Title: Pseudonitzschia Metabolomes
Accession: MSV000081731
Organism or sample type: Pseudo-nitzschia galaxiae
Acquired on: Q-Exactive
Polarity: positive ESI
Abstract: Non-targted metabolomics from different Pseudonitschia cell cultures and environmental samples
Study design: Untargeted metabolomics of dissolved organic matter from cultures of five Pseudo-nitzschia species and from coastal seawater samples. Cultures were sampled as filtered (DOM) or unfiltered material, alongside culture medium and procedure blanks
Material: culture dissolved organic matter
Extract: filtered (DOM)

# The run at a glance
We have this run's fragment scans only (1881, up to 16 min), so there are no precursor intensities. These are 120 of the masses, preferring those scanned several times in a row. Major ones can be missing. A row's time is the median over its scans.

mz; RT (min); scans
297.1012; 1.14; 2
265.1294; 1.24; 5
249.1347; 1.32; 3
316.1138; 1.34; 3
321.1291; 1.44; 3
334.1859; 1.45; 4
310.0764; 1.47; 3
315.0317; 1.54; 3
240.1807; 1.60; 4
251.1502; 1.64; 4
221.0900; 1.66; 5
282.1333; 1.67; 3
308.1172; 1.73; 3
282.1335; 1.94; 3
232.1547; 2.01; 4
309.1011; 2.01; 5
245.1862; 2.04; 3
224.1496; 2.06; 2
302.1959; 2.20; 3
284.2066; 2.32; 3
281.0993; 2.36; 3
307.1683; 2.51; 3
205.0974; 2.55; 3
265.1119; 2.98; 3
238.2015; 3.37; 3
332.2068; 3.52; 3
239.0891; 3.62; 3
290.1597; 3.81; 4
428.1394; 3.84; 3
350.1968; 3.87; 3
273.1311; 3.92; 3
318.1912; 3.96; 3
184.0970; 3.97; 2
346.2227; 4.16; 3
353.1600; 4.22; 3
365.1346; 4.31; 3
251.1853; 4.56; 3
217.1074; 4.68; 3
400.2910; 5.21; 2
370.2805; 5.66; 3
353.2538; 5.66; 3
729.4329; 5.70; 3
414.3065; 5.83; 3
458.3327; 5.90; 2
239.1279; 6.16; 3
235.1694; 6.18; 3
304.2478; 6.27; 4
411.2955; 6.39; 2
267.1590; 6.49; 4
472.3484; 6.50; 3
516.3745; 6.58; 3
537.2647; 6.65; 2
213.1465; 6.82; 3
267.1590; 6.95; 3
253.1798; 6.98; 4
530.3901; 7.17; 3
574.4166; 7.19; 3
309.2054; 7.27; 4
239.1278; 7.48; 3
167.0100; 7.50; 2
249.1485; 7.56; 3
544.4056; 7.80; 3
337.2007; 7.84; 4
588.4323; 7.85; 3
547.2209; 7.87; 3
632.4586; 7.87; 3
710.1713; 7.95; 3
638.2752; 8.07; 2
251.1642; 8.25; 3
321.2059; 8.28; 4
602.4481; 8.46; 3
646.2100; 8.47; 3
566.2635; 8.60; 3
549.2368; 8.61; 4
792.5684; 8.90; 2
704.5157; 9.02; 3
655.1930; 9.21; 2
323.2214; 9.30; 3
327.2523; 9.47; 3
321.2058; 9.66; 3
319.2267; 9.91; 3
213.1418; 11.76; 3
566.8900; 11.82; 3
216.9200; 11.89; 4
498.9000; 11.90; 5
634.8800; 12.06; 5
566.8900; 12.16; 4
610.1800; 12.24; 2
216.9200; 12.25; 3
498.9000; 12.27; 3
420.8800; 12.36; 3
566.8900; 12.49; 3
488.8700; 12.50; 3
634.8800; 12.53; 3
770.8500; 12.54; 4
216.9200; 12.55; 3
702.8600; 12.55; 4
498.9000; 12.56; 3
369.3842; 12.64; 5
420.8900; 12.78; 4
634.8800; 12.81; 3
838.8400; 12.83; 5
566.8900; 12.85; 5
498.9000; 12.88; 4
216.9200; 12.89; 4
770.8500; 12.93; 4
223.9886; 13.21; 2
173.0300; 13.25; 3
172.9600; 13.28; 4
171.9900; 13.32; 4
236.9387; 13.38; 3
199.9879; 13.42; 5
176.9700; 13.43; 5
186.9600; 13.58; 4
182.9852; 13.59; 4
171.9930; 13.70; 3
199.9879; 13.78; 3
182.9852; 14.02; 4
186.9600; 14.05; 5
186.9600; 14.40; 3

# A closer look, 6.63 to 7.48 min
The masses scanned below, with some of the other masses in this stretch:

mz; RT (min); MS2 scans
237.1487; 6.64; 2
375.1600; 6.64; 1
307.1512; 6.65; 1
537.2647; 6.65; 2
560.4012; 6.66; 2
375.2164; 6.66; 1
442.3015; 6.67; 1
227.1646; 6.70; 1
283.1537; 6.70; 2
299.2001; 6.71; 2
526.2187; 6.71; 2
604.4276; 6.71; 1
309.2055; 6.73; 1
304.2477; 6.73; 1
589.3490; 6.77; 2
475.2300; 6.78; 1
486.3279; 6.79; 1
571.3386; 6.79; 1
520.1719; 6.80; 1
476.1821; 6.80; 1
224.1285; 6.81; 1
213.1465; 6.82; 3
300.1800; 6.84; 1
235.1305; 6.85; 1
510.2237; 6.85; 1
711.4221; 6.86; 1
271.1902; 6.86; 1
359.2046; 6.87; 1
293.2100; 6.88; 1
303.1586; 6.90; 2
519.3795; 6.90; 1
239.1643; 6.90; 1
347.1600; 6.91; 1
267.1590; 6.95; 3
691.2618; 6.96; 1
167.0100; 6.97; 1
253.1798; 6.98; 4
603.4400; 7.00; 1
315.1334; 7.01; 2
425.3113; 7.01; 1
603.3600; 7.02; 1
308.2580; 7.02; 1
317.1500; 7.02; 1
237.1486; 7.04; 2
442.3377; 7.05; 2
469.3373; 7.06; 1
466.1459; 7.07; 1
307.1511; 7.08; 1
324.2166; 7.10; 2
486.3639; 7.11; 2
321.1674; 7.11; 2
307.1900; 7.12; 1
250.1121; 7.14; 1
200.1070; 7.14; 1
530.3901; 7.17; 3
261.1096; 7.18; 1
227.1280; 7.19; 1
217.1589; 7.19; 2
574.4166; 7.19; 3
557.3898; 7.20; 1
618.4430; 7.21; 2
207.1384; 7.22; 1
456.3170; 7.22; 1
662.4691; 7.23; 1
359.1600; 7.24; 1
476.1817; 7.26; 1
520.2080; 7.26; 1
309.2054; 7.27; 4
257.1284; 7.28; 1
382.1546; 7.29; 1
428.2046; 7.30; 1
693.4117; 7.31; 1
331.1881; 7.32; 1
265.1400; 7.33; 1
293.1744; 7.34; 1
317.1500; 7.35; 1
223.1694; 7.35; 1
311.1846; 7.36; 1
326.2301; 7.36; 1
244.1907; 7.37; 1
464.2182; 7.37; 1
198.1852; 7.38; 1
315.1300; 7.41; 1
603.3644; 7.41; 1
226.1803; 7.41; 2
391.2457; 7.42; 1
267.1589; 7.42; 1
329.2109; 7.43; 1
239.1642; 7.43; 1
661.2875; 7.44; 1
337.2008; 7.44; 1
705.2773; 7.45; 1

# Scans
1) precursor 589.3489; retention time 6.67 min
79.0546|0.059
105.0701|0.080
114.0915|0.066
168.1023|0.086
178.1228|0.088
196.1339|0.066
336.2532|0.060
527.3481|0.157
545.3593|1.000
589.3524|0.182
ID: Tentative composition C32H49N2O8+. Confidence 0.79.
Peak assignments: 79.0546 = C6H7+ | 105.0701 = C8H9+ | 114.0915 = C6H12NO+ | 168.1023 = C9H14NO2+ | 178.1228 = C11H16NO+ | 196.1339 = C11H18NO2+ | 336.2532 = C20H34NO3+ | 527.3481 = C31H47N2O5+ (CH2O3 lost) | 545.3593 = C31H49N2O6+ (CO2 lost) | 589.3524 = precursor

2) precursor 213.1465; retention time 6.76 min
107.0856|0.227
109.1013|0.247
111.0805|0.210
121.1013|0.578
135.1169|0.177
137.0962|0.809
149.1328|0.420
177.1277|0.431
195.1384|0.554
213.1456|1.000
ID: By mass alone: 137.0962 C9H13O+.

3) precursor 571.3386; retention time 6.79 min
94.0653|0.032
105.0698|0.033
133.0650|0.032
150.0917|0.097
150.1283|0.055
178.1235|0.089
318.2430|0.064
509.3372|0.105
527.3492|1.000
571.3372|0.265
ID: C32H47N2O7+; most likely C32H46N2O7 as [M+H]+. No structure assigned. Confidence 0.88.
Peak assignments: 150.0917 = C9H12NO+ | 150.1283 = C10H16N+ | 178.1235 = C11H16NO+ | 318.2430 = C20H32NO2+ | 509.3372 = C31H45N2O4+ (CH2O3 lost) | 527.3492 = C31H47N2O5+ (CO2 lost) | 571.3372 = precursor

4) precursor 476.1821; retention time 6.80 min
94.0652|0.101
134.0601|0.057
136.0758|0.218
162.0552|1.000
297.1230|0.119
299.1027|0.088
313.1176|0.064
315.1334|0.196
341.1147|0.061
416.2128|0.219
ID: Tentative composition C26H26N3O6+. Confidence 0.53.
Peak assignments: 94.0652 = C6H8N+ | 134.0601 = C8H8NO+ | 136.0758 = C8H10NO+ | 162.0552 = C9H8NO2+ | 297.1230 = C17H17N2O3+ (C9H9NO3 lost) | 299.1027 = C16H15N2O4+ (C10H11NO2 lost) | 313.1176 = C17H17N2O4+ (C9H9NO2 lost) | 315.1334 = C17H19N2O4+ (C9H7NO2 lost) | 341.1147 = C18H17N2O5+ (C8H9NO lost)

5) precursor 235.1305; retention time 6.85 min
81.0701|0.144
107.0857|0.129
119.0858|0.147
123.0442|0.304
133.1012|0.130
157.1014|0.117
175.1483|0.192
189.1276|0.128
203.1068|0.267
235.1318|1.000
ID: Tentative composition C12H20NaO3+. A better scan would help confirm this. Confidence 0.76.
Peak assignments: 81.0701 = C6H9+ (C6H11NaO3 lost) | 107.0857 = C8H11+ (C4H9NaO3 lost) | 119.0858 = C9H11+ | 123.0442 = C7H7O2+ | 133.1012 = C10H13+ | 157.1014 = C12H13+ | 235.1318 = precursor

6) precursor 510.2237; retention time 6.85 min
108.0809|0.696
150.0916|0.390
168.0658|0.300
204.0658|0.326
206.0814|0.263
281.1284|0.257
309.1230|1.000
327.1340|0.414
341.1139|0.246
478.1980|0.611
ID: Tentative composition C27H32N3O7+. Confidence 0.85.
Peak assignments: 108.0809 = C7H10N+ | 150.0916 = C9H12NO+ | 168.0658 = C8H10NO3+ | 204.0658 = C11H10NO3+ | 206.0814 = C11H12NO3+ | 281.1284 = C17H17N2O2+ | 309.1230 = C18H17N2O3+ | 327.1340 = C18H19N2O4+ (C9H13NO3 lost) | 341.1139 = C18H17N2O5+ (C9H15NO2 lost) | 478.1980 = C26H28N3O6+ (CH4O lost)

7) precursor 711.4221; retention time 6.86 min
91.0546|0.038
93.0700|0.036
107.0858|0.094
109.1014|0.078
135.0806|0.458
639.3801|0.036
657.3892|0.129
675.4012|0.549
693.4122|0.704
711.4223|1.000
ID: Ranked ion formulas (unconfirmed): C40H59N2O9+, score 0.65. The first would be C40H58N2O9 as [M+H]+. If C40H59N2O9+: assigned ions: 693.4122 C40H57N2O8+, 675.4012 C40H55N2O7+, 657.3892 C40H53N2O6+, 639.3801 C40H51N2O5+, 135.0806 C9H11O+, 109.1014 C8H13+, 107.0858 C8H11+, 93.0700 C7H9+, 91.0546 C7H7+. Neutral losses: H2O to 693.4122, 2 H2O to 675.4012, 3 H2O to 657.3892.

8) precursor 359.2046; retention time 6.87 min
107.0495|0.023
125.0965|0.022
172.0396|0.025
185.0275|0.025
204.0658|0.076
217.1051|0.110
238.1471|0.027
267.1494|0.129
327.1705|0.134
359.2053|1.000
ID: Tentative composition C16H32NaO7+. A better scan would help confirm this.

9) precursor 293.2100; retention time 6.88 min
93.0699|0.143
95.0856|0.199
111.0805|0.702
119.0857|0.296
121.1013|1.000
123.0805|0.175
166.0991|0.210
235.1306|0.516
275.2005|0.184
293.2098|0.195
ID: Neutral losses: H2O to 275.2005. By mass alone: 123.0805 C8H11O+, 121.1013 C9H13+, 119.0857 C9H11+, 111.0805 C7H11O+, 95.0856 C7H11+, 93.0699 C7H9+.

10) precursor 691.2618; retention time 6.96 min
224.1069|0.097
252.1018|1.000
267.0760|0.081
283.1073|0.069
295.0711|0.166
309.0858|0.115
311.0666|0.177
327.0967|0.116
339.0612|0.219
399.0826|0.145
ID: Ranked ion formulas (unconfirmed): C35H39N4O11+, score 0.19.

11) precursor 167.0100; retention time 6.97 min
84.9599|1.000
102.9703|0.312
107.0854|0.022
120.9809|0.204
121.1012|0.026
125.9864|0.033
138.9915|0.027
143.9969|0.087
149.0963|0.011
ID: Likely calcium adduct ion: CaC3H8N2O2Na+. Confidence 0.86.

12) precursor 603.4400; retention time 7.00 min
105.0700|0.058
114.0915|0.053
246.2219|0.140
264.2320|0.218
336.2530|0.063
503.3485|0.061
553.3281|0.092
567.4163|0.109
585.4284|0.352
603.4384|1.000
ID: Tentative composition C35H59N2O6+. A better scan would help confirm this. Confidence 0.78.
Peak assignments: 105.0700 = C8H9+ | 114.0915 = C6H12NO+ | 246.2219 = C17H28N+ | 264.2320 = C17H30NO+ | 336.2530 = C20H34NO3+ | 503.3485 = C29H47N2O5+ (C6H12O lost) | 567.4163 = C35H55N2O4+ (2 H2O lost) | 585.4284 = C35H57N2O5+ (H2O lost) | 603.4384 = precursor

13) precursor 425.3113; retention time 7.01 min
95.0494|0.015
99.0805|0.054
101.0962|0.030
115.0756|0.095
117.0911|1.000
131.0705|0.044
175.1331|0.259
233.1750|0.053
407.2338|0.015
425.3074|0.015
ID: Tentatively PPG (7), CC(O)COC(C)COC(C)COC(C)COC(C)COC(C)COC(C)CO (C21H44O8, [M+H]+). Confidence 0.69.
Peak assignments: 99.0805 = C6H11O+ | 115.0756 = C6H11O2+ | 117.0911 = C6H13O2+ | 131.0705 = C6H11O3+ | 175.1331 = C9H19O3+ | 233.1750 = C12H25O4+ (C9H20O4 lost) | 425.3074 = precursor
Candidates for C21H44O8 [M+H]+, with the chance of each: PPG (7), CC(O)COC(C)COC(C)COC(C)COC(C)COC(C)COC(C)CO: 0.69 | CC(O)COCC(C)OCC(C)OCC(C)OCC(C)OCC(C)OCC(C)O: 0.07 | OCCCOCCCOCCCOCCCOCCCOCCCOCCCO: 0.06 | not listed: 0.18

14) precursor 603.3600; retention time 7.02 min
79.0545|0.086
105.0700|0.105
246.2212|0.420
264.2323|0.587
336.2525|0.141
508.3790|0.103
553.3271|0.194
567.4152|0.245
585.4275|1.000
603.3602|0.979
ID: By mass alone: 105.0700 C8H9+, 79.0545 C6H7+.

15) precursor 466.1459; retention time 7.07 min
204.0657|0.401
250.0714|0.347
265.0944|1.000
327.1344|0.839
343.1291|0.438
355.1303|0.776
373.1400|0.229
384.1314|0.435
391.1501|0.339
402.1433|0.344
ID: Ranked ion formulas (unconfirmed): C20H24N3O10+, score 0.80. The first would be C20H23N3O10 as [M+H]+. If C20H24N3O10+: assigned ions: 391.1501 C19H23N2O7+, 373.1400 C19H21N2O6+, 355.1303 C19H19N2O5+, 343.1291 C18H19N2O5+, 327.1344 C18H19N2O4+, 250.0714 C12H12NO5+, 204.0657 C11H10NO3+.

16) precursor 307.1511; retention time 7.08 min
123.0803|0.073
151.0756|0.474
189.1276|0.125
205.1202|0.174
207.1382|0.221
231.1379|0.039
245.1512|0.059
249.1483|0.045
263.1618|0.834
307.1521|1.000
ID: C15H24NaO5+; most likely C15H24O5 as [M+Na]+. No structure assigned. A better scan would help confirm this. Confidence 0.80.
Peak assignments: 123.0803 = C8H11O+ (C7H13NaO4 lost) | 151.0756 = C9H11O2+ (C6H13NaO3 lost) | 189.1276 = C13H17O+ | 205.1202 = C11H18NaO2+ (C4H6O3 lost) | 207.1382 = C13H19O2+ (C2H5NaO3 lost) | 231.1379 = C15H19O2+ | 245.1512 = C14H22NaO2+ (CH2O3 lost) | 249.1483 = C15H21O3+ | 263.1618 = C14H24NaO3+ (CO2 lost) | 307.1521 = precursor

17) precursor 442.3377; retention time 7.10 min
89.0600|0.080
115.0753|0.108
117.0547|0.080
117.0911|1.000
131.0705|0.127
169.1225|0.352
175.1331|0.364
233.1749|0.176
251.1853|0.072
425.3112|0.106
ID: Appears at about the same time as scan 13, and the two masses fit one molecule, C21H44O8, as [M+H]+ there and [M+NH4]+ here. [M+NH4]+ of C21H44O8, probably PPG (7), CC(O)COC(C)COC(C)COC(C)COC(C)COC(C)COC(C)CO. Confidence 0.73.
Peak assignments: 89.0600 = C4H9O2+ from *COC(C)CO | 115.0753 = C6H11O2+ | 117.0547 = C5H9O3+ | 117.0911 = C6H13O2+ | 131.0705 = C6H11O3+ | 169.1225 = C10H17O2+ | 175.1331 = C9H19O3+ | 233.1749 = C12H25O4+ | 251.1853 = C12H27O5+ (C9H21NO3 lost) | 425.3112 = C21H45O8+ (NH3 lost)
Candidates for C21H44O8 [M+NH4]+, with the chance of each: PPG (7), CC(O)COC(C)COC(C)COC(C)COC(C)COC(C)COC(C)CO: 0.73 | CC(O)COCC(C)OCC(C)OCC(C)OCC(C)OCC(C)OCC(C)O: 0.04 | not listed: 0.23

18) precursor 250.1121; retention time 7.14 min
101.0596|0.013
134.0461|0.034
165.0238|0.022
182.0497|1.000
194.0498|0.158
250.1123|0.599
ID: Tentatively N-(3-methylbut-2-enyl)-2-methylsulfanyl-7H-purin-6-amine, CSc1nc(NCC=C(C)C)c2[nH]cnc2n1 (C11H15N5S, [M+H]+). Confidence 0.61.
Peak assignments: 182.0497 = C6H8N5S+ (C5H8 lost) | 194.0498 = C7H8N5S+ (C4H8 lost) | 250.1123 = precursor
Candidates for C11H15N5S [M+H]+, with the chance of each: N-(3-methylbut-2-enyl)-2-methylsulfanyl-7H-purin-6-amine, CSc1nc(NCC=C(C)C)c2[nH]cnc2n1: 0.61 | not listed: 0.39

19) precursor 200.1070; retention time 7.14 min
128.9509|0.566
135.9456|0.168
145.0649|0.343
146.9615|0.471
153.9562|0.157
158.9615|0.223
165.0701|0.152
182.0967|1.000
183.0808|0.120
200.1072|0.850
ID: Tentative composition C13H14NO+. A better scan would help confirm this. Confidence 0.89.
Peak assignments: 145.0649 = C10H9O+ (C3H5N lost) | 165.0701 = C13H9+ (H2O + NH3 lost) | 182.0967 = C13H12N+ (H2O lost) | 183.0808 = C13H11O+ (NH3 lost) | 200.1072 = precursor

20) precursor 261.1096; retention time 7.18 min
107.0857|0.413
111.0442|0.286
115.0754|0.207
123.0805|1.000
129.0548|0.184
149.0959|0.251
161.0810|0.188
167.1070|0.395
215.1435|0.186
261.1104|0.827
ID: C13H18NaO4+; most likely C13H18O4 as [M+Na]+. No structure assigned. Confidence 0.78.
Peak assignments: 107.0857 = C8H11+ (C5H7NaO4 lost) | 111.0442 = C6H7O2+ (C7H11NaO2 lost) | 115.0754 = C6H11O2+ (C7H7NaO2 lost) | 123.0805 = C8H11O+ (C5H7NaO3 lost) | 129.0548 = C6H9O3+ (C7H9NaO lost) | 149.0959 = C10H13O+ (C3H5NaO3 lost) | 161.0810 = C7H13O4+ (C6H5Na lost) | 167.1070 = C10H15O2+ (C3H3NaO2 lost) | 261.1104 = precursor

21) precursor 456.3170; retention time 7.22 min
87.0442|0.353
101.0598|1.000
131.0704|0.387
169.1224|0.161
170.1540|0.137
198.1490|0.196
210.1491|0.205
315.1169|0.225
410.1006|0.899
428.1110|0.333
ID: Composition C21H46NO9+; not identified further. A better scan would help confirm this. Confidence 0.91.
Peak assignments: 87.0442 = C4H7O2+ | 101.0598 = C5H9O2+ | 131.0704 = C6H11O3+ | 169.1224 = C10H17O2+ | 170.1540 = C10H20NO+ | 198.1490 = C11H20NO2+ | 210.1491 = C12H20NO2+

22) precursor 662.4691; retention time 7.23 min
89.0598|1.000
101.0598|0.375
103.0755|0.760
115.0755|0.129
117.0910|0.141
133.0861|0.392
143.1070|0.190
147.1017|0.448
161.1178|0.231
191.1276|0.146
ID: C31H68NO13+; most likely C31H64O13 as [M+NH4]+. No structure assigned. Confidence 0.81.
Peak assignments: 89.0598 = C4H9O2+ | 101.0598 = C5H9O2+ | 103.0755 = C5H11O2+ | 115.0755 = C6H11O2+ | 117.0910 = C6H13O2+ | 133.0861 = C6H13O3+ | 143.1070 = C8H15O2+ | 147.1017 = C7H15O3+ | 161.1178 = C8H17O3+ | 191.1276 = C9H19O4+

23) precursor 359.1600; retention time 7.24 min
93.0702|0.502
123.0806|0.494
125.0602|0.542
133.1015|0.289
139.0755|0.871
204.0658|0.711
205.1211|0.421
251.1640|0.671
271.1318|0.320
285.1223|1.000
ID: C19H23N2O5+; most likely C19H22N2O5 as [M+H]+. No structure assigned. A better scan would help confirm this. Confidence 0.81.
Peak assignments: 93.0702 = C7H9+ | 123.0806 = C8H11O+ | 125.0602 = C7H9O2+ | 133.1015 = C10H13+ | 139.0755 = C8H11O2+ | 204.0658 = C11H10NO3+ (C8H13NO2 lost)

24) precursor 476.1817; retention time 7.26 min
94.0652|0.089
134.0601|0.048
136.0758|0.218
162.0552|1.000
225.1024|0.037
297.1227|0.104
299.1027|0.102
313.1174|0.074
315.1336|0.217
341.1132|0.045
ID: Tentative composition C26H26N3O6+. Confidence 0.53.
Peak assignments: 94.0652 = C6H8N+ | 134.0601 = C8H8NO+ | 136.0758 = C8H10NO+ | 162.0552 = C9H8NO2+ | 297.1227 = C17H17N2O3+ (C9H9NO3 lost) | 299.1027 = C16H15N2O4+ (C10H11NO2 lost) | 313.1174 = C17H17N2O4+ (C9H9NO2 lost) | 315.1336 = C17H19N2O4+ (C9H7NO2 lost) | 341.1132 = C18H17N2O5+ (C8H9NO lost)

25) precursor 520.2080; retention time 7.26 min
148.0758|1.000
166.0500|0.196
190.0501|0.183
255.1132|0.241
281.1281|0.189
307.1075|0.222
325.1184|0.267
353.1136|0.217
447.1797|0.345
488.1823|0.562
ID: C28H30N3O7+; most likely C28H29N3O7 as [M+H]+. No structure assigned. Confidence 0.78.
Peak assignments: 148.0758 = C9H10NO+ | 166.0500 = C8H8NO3+ | 190.0501 = C10H8NO3+ | 255.1132 = C15H15N2O2+ | 281.1281 = C17H17N2O2+ | 307.1075 = C18H15N2O3+ | 325.1184 = C18H17N2O4+ (C10H13NO3 lost) | 353.1136 = C19H17N2O5+ (C9H13NO2 lost) | 447.1797 = C27H27O6+ (CH3N3O lost) | 488.1823 = C27H26N3O6+ (CH4O lost)

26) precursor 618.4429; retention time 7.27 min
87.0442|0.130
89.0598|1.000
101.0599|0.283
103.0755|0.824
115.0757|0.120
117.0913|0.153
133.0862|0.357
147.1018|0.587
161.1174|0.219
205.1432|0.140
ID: C29H64NO12+; most likely C29H60O12 as [M+NH4]+. No structure assigned. Confidence 0.81.
Peak assignments: 87.0442 = C4H7O2+ | 89.0598 = C4H9O2+ | 101.0599 = C5H9O2+ | 103.0755 = C5H11O2+ | 115.0757 = C6H11O2+ | 117.0913 = C6H13O2+ | 133.0862 = C6H13O3+ | 147.1018 = C7H15O3+ | 161.1174 = C8H17O3+ | 205.1432 = C10H21O4+

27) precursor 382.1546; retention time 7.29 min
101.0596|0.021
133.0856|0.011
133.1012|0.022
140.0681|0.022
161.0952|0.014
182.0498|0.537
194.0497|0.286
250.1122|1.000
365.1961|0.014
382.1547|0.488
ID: [M+H]+ of C16H23N5O4S, probably CSc1nc(NCC=C(C)C)c2ncn(C3OC(CO)C(O)C3O)c2n1. Confidence 0.77.
Peak assignments: 182.0498 = C6H8N5S+ | 194.0497 = C7H8N5S+ (C9H16O4 lost) | 250.1122 = C11H16N5S+ from *n1cnc2c(NCC=C(C)C)nc(SC)nc21 | 382.1547 = precursor
Candidates for C16H23N5O4S [M+H]+, with the chance of each: CSc1nc(NCC=C(C)C)c2ncn(C3OC(CO)C(O)C3O)c2n1: 0.77 | not listed: 0.23

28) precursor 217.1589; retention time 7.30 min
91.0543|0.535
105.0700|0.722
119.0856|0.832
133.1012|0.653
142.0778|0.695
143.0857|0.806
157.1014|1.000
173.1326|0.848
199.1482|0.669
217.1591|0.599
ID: Composition C15H21O+; not identified further. Confidence 1.00.
Peak assignments: 91.0543 = C7H7+ (C8H14O lost) | 105.0700 = C8H9+ (C7H12O lost) | 119.0856 = C9H11+ (C6H10O lost) | 133.1012 = C10H13+ (C5H8O lost) | 142.0778 = C11H10+• | 143.0857 = C11H11+ (C4H10O lost) | 157.1014 = C12H13+ (C3H8O lost) | 173.1326 = C13H17+ (C2H4O lost) | 199.1482 = C15H19+ (H2O lost) | 217.1591 = precursor

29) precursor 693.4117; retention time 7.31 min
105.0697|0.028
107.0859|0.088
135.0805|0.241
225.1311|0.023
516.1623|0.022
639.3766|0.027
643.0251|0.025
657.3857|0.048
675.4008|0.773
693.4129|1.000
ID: Tentative composition C40H57N2O8+. Confidence 0.51.
Peak assignments: 107.0859 = C8H11+ | 135.0805 = C9H11O+ | 675.4008 = C40H55N2O7+ (H2O lost) | 693.4129 = precursor
Candidates, with the chance of each: CNCCNCC1=CC2CC3(O)C4(CCCC15OC(=O)C=C5C24)CCC1C2(C=O)CCC(O)C4CC5C=CCC(C)C5CC(C(O)C13O)C42O as [M+H]+: 0.17 | COCCCOC1CCC2(C)C(C1)C(=O)C=C1C3(O)CCC4C(C)(O)C(O)C5OC6C(O)NC(CC6C5C)C(=O)N5CC5CC#CC12CCC43C as [M+H-H2O]+: 0.04 | not listed: 0.79

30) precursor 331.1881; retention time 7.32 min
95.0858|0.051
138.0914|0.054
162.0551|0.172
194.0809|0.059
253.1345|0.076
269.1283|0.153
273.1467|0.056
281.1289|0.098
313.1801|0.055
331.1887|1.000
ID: By mass alone: 138.0914 C8H12NO+, 95.0858 C7H11+.

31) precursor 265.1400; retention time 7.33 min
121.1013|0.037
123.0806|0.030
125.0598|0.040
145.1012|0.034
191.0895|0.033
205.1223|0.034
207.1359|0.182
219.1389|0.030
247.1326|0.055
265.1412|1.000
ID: By mass alone: 125.0598 C7H9O2+, 123.0806 C8H11O+, 121.1013 C9H13+.

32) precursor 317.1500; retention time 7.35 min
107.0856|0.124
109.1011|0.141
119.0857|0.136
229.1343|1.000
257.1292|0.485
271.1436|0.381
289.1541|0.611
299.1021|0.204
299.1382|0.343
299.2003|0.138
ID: Composition C17H21N2O4+; not identified further. A better scan would help confirm this. Confidence 0.91.
Peak assignments: 107.0856 = C8H11+ | 109.1011 = C8H13+ | 119.0857 = C9H11+ (C8H10N2O4 lost) | 229.1343 = C14H17N2O+ (C3H4O3 lost) | 257.1292 = C15H17N2O2+ (C2H4O2 lost) | 271.1436 = C16H19N2O2+ (CH2O2 lost) | 289.1541 = C16H21N2O3+ (CO lost)

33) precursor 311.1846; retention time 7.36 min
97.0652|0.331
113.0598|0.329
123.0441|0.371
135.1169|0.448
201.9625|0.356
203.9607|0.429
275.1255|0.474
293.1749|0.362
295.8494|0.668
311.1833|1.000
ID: Composition C17H27O5+; not identified further. A better scan would help confirm this. Confidence 0.94.
Peak assignments: 97.0652 = C6H9O+ | 113.0598 = C6H9O2+ (C11H18O3 lost) | 123.0441 = C7H7O2+ (C10H20O3 lost) | 135.1169 = C10H15+ (C7H12O5 lost) | 293.1749 = C17H25O4+ (H2O lost) | 311.1833 = precursor

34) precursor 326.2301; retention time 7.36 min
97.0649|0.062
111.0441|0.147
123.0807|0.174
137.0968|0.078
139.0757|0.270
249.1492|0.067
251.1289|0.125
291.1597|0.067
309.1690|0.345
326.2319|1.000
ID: By mass alone: 123.0807 C8H11O+, 111.0441 C6H7O2+, 97.0649 C6H9O+.

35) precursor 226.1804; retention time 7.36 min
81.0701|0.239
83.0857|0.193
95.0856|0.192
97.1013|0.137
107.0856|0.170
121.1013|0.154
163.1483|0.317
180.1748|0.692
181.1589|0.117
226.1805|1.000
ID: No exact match. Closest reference: Brassylic acid, O=C(O)CCCCCCCCCCCC(=O)O ([M+H-H2O]+ 227.1642), shifted by -0.9840 (+HN -O). Ion formula C13H24NO2+. The formula is firmer than the structure.
Peak assignments: 81.0701 = C6H9+ (C7H15NO2 lost) | 83.0857 = C6H11+ (C7H13NO2 lost) | 95.0856 = C7H11+ (C6H13NO2 lost) | 97.1013 = C7H13+ (C6H11NO2 lost) | 107.0856 = C8H11+ (C5H13NO2 lost) | 121.1013 = C9H13+ (C4H11NO2 lost) | 163.1483 = C12H19+ (CH5NO2 lost) | 180.1748 = C12H22N+ (CH2O2 lost) | 181.1589 = C12H21O+ (CH3NO lost) | 226.1805 = precursor

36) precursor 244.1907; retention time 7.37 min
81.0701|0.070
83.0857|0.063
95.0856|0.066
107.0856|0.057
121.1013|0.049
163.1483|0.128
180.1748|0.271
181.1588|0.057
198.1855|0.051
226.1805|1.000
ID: C13H26NO3+; most likely C13H25NO3 as [M+H]+. No structure assigned. Confidence 0.99.
Peak assignments: 81.0701 = C6H9+ (C7H17NO3 lost) | 83.0857 = C6H11+ (C7H15NO3 lost) | 95.0856 = C7H11+ (C6H15NO3 lost) | 107.0856 = C8H11+ | 121.1013 = C9H13+ | 163.1483 = C12H19+ | 180.1748 = C12H22N+ (CH2O2 + H2O lost) | 181.1588 = C12H21O+ (CH5NO2 lost) | 198.1855 = C12H24NO+ (CH2O2 lost) | 226.1805 = C13H24NO2+ (H2O lost)
Candidates for C13H25NO3 [M+H]+, with the chance of each: 13-amino-13-oxotridecanoic acid, NC(=O)CCCCCCCCCCCC(=O)O (in silico): 0.21 | not listed: 0.79

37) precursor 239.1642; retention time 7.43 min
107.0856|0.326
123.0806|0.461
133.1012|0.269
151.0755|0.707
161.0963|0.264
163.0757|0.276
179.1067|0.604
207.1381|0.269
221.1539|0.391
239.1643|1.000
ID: Composition C14H23O3+; not identified further. Confidence 0.99.
Peak assignments: 107.0856 = C8H11+ (C6H12O3 lost) | 123.0806 = C8H11O+ (C6H12O2 lost) | 133.1012 = C10H13+ (C4H10O3 lost) | 151.0755 = C9H11O2+ (C5H12O lost) | 161.0963 = C11H13O+ | 179.1067 = C11H15O2+ (C3H8O lost) | 207.1381 = C13H19O2+ (CH4O lost) | 221.1539 = C14H21O2+ (H2O lost) | 239.1643 = precursor

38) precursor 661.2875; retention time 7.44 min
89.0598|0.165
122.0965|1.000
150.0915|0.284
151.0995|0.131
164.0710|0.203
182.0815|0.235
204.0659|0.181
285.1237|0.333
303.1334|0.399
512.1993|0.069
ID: By mass alone: 150.0915 C9H12NO+, 122.0965 C8H12N+, 89.0598 C4H9O2+. Often a marker: 89.0598 (polyethylene glycol unit); isomers are possible.

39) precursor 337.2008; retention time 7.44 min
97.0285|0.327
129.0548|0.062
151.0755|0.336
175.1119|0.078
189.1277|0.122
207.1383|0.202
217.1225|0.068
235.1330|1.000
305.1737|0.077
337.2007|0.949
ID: C19H29O5+; most likely C19H28O5 as [M+H]+. No structure assigned. Confidence 0.83.
Peak assignments: 97.0285 = C5H5O2+ | 129.0548 = C6H9O3+ | 151.0755 = C9H11O2+ (C10H18O3 lost) | 175.1119 = C12H15O+ (C7H14O4 lost) | 189.1277 = C13H17O+ (C6H12O4 lost) | 207.1383 = C13H19O2+ (C6H10O3 lost) | 217.1225 = C14H17O2+ (C5H12O3 lost) | 235.1330 = C14H19O3+ (C5H10O2 lost) | 337.2007 = precursor

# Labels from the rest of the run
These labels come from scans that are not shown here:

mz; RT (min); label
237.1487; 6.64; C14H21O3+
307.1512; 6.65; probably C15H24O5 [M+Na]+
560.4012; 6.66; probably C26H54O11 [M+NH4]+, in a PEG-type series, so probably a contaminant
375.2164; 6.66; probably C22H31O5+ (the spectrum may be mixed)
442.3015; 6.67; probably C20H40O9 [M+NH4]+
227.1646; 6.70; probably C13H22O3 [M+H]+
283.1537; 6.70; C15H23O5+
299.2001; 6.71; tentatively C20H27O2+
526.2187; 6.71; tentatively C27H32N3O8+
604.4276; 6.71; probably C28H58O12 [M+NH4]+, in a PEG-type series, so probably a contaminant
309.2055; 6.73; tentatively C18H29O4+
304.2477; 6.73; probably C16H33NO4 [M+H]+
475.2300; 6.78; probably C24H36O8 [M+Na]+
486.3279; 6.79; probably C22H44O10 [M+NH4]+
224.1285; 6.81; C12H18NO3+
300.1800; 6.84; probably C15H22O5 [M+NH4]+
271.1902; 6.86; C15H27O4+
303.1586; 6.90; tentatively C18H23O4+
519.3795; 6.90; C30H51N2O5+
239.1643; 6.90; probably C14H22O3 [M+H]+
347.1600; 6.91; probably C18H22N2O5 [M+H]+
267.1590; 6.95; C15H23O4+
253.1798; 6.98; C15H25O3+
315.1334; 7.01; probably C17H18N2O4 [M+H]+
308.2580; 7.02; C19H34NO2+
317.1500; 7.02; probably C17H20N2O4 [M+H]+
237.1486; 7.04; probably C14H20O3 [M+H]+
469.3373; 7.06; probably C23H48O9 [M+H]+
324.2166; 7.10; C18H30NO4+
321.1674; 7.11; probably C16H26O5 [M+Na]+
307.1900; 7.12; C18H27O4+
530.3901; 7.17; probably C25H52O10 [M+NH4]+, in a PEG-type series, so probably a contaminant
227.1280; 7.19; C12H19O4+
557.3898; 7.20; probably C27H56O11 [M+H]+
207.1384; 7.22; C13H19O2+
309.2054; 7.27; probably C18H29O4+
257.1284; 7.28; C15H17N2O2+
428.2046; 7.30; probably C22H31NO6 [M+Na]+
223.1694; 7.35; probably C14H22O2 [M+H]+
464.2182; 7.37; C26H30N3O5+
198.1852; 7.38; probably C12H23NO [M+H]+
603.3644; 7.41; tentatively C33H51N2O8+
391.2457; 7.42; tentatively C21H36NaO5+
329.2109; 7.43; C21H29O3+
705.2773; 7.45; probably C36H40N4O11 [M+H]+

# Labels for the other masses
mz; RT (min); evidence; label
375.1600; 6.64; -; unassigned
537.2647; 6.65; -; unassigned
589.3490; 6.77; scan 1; tentatively C32H49N2O8+
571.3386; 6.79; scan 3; probably C32H46N2O7 [M+H]+
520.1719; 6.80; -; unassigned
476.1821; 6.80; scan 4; tentatively C26H26N3O6+
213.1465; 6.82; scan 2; unassigned
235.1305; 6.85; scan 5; tentatively C12H20NaO3+
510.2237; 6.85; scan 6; tentatively C27H32N3O7+
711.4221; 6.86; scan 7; unassigned
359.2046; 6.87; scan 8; tentatively C16H32NaO7+
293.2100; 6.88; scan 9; unassigned
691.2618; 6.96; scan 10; unassigned
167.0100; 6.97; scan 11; probably a calcium adduct ion
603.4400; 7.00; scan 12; tentatively C35H59N2O6+
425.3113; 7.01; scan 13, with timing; probably [M+H]+ of the molecule that gives 442.3377 (likely PPG (7)), usually a lab contaminant
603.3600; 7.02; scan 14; unassigned
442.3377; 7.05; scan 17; likely PPG (7), C21H44O8 [M+NH4]+, usually a lab contaminant
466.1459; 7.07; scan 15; unassigned
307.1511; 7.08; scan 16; probably C15H24O5 [M+Na]+
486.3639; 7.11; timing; probably [M+NH4]+ of the molecule that gives 469.3373 (C23H48O9)
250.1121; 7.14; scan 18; tentatively N-(3-methylbut-2-enyl)-2-methylsulfanyl-7H-purin-6-amine, C11H15N5S [M+H]+
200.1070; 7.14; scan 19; tentatively C13H14NO+
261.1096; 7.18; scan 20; probably C13H18O4 [M+Na]+
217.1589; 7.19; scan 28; C15H21O+
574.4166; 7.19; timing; probably [M+NH4]+ of the molecule that gives 557.3898 (C27H56O11)
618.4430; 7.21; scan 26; probably C29H60O12 [M+NH4]+, in a PEG-type series, so probably a contaminant
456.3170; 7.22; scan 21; probably C21H46NO9+
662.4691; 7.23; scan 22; probably C31H64O13 [M+NH4]+, in a PEG-type series, so probably a contaminant
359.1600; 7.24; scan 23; probably C19H22N2O5 [M+H]+
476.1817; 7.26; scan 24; tentatively C26H26N3O6+
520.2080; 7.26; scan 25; probably C28H29N3O7 [M+H]+
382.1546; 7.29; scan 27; likely CSc1nc(NCC=C(C)C)c2ncn(C3OC(CO)C(O)C3O)c2n1, C16H23N5O4S [M+H]+
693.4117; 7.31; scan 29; tentatively C40H57N2O8+
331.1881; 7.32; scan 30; unassigned
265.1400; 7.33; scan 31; unassigned
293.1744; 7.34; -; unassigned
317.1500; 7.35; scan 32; probably C17H21N2O4+
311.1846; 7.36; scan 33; probably C17H27O5+
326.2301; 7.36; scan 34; unassigned
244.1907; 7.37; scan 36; probably C13H25NO3 [M+H]+
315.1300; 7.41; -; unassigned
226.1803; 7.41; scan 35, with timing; probably [M+H-H2O]+ of the molecule that gives 244.1907 (C13H25NO3)
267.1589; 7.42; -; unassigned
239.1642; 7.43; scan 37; C14H23O3+
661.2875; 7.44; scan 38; unassigned
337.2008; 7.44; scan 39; probably C19H28O5 [M+H]+

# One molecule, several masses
- At 7.05 min, 2 masses probably come from one molecule, likely PPG (7) (C21H44O8), usually a lab contaminant: 442.3377 [M+NH4]+ and 425.3113 [M+H]+.
- At 7.06 min, 2 masses probably come from one molecule, C23H48O9: 469.3373 [M+H]+ and 486.3639 [M+NH4]+.
- At 7.20 min, 2 masses probably come from one molecule, C27H56O11: 557.3898 [M+H]+ and 574.4166 [M+NH4]+.
- At 7.37 min, 2 masses probably come from one molecule, C13H25NO3: 244.1907 [M+H]+ and 226.1803 [M+H-H2O]+.